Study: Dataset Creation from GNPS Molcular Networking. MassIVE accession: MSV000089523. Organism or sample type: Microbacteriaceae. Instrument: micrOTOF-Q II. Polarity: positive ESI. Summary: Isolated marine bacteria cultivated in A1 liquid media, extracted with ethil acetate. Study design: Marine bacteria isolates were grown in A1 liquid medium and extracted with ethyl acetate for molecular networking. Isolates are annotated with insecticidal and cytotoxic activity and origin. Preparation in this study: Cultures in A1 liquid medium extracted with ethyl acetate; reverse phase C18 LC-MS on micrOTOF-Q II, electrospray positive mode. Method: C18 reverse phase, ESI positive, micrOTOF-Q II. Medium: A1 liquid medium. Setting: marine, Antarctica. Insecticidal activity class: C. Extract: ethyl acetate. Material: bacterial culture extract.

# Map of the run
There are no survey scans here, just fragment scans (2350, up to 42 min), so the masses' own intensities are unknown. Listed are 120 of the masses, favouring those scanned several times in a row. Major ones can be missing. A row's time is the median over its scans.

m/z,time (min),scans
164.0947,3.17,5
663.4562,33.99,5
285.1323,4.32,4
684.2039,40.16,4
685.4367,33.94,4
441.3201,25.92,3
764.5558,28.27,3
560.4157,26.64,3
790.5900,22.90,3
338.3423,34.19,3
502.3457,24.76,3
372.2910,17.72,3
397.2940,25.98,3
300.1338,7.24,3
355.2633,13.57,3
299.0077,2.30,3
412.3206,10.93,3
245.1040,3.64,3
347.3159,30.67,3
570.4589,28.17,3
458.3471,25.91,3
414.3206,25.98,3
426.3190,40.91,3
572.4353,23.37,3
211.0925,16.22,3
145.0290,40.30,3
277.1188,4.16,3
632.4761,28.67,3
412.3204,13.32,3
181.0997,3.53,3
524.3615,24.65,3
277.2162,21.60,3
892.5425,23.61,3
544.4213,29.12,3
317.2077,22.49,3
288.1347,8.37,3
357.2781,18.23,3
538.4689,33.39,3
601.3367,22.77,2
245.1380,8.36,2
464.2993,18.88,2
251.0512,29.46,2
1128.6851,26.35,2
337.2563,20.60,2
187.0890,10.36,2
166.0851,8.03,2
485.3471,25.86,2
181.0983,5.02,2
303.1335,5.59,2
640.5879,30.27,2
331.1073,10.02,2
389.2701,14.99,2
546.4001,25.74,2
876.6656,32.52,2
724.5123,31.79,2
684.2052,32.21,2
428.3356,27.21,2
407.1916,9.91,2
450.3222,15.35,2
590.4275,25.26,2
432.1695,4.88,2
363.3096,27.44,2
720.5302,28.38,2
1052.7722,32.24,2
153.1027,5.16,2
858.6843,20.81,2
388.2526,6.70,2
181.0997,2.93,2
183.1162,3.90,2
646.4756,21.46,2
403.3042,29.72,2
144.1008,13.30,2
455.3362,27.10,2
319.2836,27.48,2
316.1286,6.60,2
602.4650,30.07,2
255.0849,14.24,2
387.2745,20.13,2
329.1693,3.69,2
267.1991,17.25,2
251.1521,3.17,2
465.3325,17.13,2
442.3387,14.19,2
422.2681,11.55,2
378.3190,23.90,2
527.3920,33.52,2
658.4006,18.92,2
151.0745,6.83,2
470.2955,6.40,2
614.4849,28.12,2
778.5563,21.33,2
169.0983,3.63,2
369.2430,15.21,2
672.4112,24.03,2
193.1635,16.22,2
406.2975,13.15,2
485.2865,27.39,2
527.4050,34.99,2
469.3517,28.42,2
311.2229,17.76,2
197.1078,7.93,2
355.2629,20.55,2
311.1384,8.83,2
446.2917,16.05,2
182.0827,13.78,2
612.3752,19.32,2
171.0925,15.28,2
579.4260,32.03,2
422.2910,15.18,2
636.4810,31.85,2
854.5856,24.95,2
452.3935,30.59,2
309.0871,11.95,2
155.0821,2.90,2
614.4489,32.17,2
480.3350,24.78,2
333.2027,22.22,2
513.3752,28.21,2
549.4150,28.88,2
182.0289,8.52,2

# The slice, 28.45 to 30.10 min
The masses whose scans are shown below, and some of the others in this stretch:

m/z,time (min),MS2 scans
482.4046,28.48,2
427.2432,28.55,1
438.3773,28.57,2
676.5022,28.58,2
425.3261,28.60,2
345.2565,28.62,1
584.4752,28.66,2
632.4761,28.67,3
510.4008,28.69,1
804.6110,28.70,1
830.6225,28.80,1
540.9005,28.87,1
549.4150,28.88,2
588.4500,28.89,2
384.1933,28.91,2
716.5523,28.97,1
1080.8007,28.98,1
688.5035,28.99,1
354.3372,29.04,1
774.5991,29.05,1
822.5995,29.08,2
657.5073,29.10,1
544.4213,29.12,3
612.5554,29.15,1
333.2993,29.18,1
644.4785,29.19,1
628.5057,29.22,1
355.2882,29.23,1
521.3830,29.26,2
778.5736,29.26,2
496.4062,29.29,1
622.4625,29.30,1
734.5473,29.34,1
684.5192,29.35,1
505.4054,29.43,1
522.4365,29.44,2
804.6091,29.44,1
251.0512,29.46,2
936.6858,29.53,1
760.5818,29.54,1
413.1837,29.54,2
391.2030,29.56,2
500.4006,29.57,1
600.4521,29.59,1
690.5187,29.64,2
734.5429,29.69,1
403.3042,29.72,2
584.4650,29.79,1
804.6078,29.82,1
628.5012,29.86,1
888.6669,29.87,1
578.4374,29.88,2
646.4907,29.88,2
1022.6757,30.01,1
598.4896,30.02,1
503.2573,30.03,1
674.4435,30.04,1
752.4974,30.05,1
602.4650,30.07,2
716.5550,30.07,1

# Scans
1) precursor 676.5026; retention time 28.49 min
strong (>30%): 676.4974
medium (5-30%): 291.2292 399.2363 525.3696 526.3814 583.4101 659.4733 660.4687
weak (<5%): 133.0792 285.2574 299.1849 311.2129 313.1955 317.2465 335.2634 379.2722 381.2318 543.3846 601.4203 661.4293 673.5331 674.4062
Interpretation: Ion formula probably C36H70NO10+.

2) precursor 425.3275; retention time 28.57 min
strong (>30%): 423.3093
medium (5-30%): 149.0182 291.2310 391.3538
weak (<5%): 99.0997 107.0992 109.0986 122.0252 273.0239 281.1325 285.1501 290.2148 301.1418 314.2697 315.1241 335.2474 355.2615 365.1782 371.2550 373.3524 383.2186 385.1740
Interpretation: Candidate ion formulas, none certain: C25H45O5+ 0.27.

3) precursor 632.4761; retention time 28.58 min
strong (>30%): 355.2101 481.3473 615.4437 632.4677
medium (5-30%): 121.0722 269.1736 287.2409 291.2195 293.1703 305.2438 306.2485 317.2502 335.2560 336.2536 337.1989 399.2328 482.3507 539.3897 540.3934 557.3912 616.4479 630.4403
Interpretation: Ion formula probably C34H66NO9+.

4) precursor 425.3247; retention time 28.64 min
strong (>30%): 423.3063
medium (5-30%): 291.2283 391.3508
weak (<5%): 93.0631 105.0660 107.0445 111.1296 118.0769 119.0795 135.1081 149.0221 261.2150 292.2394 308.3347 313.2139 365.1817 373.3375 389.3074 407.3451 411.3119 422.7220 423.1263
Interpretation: Candidate ion formulas, none certain: C25H45O5+ 0.10.

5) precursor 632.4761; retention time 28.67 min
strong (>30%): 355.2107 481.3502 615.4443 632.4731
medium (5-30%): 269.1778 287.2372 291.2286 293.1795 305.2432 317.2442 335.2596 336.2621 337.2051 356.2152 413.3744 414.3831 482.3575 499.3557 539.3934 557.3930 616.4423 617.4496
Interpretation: Losses from the precursor: NH3 to 615.4443.

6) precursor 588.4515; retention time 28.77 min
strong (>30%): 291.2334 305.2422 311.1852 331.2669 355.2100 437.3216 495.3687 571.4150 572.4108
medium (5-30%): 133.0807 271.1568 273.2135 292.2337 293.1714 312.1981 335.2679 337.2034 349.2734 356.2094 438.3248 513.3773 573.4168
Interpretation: Ion formula probably C32H62NO8+.

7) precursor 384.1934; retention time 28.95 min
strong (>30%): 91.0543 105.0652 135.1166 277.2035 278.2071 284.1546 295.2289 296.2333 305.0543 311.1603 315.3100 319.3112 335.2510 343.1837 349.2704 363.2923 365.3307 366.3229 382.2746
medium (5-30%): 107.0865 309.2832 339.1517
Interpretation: Low-mass fragments fit 135.1166 C10H15+, 105.0652 C3H9N2O2+, 91.0543 C7H7+. Possible markers: 91.0543 (benzyl or tropylium).

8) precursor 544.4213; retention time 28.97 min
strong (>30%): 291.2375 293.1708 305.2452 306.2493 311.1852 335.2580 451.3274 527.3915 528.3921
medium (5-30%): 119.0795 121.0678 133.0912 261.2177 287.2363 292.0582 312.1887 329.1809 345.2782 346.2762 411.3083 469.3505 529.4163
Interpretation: Ion formula probably C30H58NO7+. A better scan would help confirm this. Much of the strong signal is not assigned to this ion.

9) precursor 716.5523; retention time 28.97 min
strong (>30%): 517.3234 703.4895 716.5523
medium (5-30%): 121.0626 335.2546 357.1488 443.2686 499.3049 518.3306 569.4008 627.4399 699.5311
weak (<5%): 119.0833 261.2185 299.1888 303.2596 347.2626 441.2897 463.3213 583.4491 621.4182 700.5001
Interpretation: Not annotated.

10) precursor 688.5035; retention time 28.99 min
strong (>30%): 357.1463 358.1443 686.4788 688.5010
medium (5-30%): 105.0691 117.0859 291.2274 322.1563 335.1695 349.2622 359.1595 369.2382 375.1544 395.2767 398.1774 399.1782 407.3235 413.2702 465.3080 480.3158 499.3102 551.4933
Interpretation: Low-mass fragments fit 105.0691 C8H9+.

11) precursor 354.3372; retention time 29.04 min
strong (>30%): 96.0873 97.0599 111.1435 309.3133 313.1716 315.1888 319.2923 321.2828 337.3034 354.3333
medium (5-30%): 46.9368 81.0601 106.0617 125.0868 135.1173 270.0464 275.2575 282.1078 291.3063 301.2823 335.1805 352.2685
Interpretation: The ion is C22H44NO2+. Much of the strong signal is not assigned to this ion.

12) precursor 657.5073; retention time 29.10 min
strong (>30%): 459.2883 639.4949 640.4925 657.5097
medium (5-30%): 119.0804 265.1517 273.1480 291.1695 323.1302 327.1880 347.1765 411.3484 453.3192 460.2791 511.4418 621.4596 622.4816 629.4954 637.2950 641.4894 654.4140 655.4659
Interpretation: Losses from the precursor: H2O to 639.4949. Low-mass fragments fit 119.0804 C4H11N2O2+.

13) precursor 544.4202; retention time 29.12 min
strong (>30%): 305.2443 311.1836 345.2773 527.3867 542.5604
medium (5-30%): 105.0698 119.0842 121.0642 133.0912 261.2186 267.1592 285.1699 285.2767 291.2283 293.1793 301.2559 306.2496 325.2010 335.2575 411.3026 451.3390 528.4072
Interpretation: Low-mass fragments fit 121.0642 C8H9O+, 119.0842 C9H11+, 105.0698 C8H9+.

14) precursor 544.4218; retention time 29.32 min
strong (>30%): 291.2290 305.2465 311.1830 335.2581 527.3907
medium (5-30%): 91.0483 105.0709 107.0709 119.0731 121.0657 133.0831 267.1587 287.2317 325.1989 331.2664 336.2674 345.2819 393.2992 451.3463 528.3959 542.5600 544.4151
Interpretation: Ion formula probably C30H58NO7+. Much of the strong signal is not assigned to this ion.

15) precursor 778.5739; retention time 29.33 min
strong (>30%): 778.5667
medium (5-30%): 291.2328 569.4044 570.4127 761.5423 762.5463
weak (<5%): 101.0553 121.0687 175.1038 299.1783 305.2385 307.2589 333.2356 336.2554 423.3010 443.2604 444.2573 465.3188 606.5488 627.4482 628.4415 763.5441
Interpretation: Losses from the precursor: NH3 to 761.5423.

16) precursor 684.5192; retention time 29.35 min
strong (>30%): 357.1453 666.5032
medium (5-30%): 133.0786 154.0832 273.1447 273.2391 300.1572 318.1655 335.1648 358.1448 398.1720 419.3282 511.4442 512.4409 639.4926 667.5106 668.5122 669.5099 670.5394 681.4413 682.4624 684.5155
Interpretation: Losses from the precursor: H2O to 666.5032, CH3NO to 639.4926.

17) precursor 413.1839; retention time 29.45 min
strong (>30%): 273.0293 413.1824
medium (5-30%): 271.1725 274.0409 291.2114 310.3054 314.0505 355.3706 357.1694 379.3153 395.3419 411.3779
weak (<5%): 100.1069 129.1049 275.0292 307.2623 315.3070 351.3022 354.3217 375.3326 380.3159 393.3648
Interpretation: Ion formula probably C22H31NaO4P+. This ion alone may not settle the call.

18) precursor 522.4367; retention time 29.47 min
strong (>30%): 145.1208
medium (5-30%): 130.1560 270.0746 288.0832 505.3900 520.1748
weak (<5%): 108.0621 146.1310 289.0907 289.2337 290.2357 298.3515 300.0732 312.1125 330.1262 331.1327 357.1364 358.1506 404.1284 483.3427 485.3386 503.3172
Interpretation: Ion formula probably C28H60NO7+. A better scan would help confirm this. (p = 0.72).
Assigned peaks:
  145.1208 C8H17O2+

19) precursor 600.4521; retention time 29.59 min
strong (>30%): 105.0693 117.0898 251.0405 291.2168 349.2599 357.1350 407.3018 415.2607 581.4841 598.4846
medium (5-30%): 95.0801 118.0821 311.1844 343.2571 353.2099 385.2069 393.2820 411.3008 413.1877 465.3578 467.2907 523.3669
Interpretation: Low-mass fragments fit 105.0693 C8H9+.

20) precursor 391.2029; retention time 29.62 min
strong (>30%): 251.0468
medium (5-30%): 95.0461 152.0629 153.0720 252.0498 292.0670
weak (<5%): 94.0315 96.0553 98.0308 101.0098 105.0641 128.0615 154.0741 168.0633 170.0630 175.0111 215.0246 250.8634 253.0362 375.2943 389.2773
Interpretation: Tentatively Isodecyl diphenyl phosphate, CC(C)CCCCCCCOP(=O)(Oc1ccccc1)Oc1ccccc1 or a related isomer (C22H31O4P, [M+H]+). A better scan would help confirm this. (p = 0.69).
Structure candidates for C22H31O4P [M+H]+, most likely first:
  Isodecyl diphenyl phosphate, CC(C)CCCCCCCOP(=O)(Oc1ccccc1)Oc1ccccc1 0.32
  3,7-dimethyloctyl diphenyl phosphate, CC(C)CCCC(C)CCOP(=O)(Oc1ccccc1)Oc1ccccc1 0.05
  decyl diphenyl phosphate, CCCCCCCCCCOP(=O)(Oc1ccccc1)Oc1ccccc1 0.03
  other 0.60
Assigned peaks:
  251.0468 C12H12O4P+ loss of C10H20

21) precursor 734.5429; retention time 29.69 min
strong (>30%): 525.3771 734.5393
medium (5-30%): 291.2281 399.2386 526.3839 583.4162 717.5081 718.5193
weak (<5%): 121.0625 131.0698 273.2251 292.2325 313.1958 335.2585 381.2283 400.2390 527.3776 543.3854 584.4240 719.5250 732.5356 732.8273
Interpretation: Low-mass fragments fit 131.0698 C6H11O3+.

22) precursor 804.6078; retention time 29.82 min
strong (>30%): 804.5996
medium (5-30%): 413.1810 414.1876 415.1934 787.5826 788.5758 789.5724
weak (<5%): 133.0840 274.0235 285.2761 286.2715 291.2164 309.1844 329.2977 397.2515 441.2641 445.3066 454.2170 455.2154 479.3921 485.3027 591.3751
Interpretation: Ion formula probably C40H86NO14+. A better scan would help confirm this.

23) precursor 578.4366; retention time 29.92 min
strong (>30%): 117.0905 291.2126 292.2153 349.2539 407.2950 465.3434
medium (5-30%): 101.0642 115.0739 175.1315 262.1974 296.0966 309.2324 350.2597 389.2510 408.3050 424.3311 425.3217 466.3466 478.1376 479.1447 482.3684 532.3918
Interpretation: Losses from the precursor: C2H6O to 532.3918. Low-mass fragments fit 117.0905 C6H13O2+.

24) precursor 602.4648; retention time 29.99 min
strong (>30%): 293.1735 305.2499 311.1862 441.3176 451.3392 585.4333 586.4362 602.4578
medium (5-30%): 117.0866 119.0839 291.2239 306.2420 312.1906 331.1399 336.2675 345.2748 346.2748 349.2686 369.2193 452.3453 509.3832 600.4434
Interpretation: Ion formula probably C33H64NO8+.

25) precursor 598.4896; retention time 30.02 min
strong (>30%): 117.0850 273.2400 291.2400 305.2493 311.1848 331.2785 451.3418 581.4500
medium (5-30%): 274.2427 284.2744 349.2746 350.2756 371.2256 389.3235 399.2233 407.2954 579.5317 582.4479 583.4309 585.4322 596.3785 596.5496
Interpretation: Unassigned.

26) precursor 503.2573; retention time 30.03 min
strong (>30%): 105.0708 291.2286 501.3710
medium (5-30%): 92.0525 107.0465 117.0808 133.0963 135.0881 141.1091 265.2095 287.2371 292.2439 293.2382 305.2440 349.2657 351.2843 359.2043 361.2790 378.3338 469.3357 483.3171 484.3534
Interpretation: Low-mass fragments fit 133.0963 C5H13N2O2+.

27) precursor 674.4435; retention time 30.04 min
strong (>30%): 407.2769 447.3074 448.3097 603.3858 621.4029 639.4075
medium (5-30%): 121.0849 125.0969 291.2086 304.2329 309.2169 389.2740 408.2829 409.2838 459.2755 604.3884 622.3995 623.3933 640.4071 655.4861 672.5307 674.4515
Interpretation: Low-mass fragments fit 121.0849 C5H13O3+.

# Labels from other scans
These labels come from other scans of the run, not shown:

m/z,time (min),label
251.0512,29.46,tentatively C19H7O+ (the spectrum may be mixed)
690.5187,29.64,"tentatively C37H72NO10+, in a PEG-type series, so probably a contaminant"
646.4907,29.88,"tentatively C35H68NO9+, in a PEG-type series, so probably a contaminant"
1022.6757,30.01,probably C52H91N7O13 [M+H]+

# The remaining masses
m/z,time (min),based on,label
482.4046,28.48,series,"probably an ethoxylated polymer, in a series 44.026 Da apart in neutral mass"
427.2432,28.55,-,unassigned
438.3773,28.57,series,"probably an ethoxylated polymer, in a series 44.026 Da apart in neutral mass"
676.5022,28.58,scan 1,tentatively C36H70NO10+
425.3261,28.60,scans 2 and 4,unassigned
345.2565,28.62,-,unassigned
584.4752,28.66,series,"probably an ethoxylated polymer, in a series 44.026 Da apart in neutral mass"
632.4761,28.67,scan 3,tentatively C34H66NO9+
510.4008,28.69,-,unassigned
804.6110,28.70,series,"probably an ethoxylated polymer, in a series 44.026 Da apart in neutral mass"
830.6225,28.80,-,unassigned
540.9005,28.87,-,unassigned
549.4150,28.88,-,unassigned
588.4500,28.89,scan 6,tentatively C32H62NO8+
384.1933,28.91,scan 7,unassigned
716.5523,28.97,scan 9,unassigned
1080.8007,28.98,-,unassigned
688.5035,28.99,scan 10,unassigned
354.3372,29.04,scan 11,probably C22H44NO2+ (the spectrum may be mixed)
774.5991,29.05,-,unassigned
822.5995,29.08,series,"probably an ethoxylated polymer, in a series 44.026 Da apart in neutral mass"
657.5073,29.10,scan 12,unassigned
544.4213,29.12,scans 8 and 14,tentatively C30H58NO7+ (the spectrum may be mixed)
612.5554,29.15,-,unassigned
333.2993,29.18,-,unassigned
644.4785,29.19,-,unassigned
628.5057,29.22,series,"probably an ethoxylated polymer, in a series 44.026 Da apart in neutral mass"
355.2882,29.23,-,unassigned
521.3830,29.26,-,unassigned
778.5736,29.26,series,"probably an ethoxylated polymer, in a series 44.026 Da apart in neutral mass"
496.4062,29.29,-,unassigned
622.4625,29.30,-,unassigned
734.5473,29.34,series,"probably an ethoxylated polymer, in a series 44.026 Da apart in neutral mass"
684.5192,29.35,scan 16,unassigned
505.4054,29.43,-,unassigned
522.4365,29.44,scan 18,tentatively C28H60NO7+
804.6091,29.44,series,"probably an ethoxylated polymer, in a series 44.026 Da apart in neutral mass"
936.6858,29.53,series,"probably an ethoxylated polymer, in a series 44.026 Da apart in neutral mass"
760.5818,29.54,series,"probably an ethoxylated polymer, in a series 44.026 Da apart in neutral mass"
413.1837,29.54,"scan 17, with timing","probably [M+Na]+ of the molecule that gives 391.2030 (tentatively Isodecyl diphenyl phosphate or an isomer), usually a lab contaminant"
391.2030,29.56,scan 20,"tentatively Isodecyl diphenyl phosphate or an isomer, C22H31O4P [M+H]+, usually a lab contaminant"
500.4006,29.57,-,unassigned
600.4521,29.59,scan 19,unassigned
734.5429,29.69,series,"probably an ethoxylated polymer, in a series 44.026 Da apart in neutral mass"
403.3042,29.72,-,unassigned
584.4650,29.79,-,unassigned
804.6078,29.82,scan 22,"tentatively C40H86NO14+, in a PEG-type series, so probably a contaminant"
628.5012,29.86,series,"probably an ethoxylated polymer, in a series 44.026 Da apart in neutral mass"
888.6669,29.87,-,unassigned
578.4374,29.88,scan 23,unassigned
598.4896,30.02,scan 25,unassigned
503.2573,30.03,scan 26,unassigned
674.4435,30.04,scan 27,unassigned
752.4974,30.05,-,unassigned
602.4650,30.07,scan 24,"tentatively C33H64NO8+, in a PEG-type series, so probably a contaminant"
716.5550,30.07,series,"probably an ethoxylated polymer, in a series 44.026 Da apart in neutral mass"

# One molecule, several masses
- At 29.56 min, 2 masses probably come from one molecule, tentatively Isodecyl diphenyl phosphate or an isomer (C22H31O4P), usually a lab contaminant: 391.2030 [M+H]+ and 413.1837 [M+Na]+.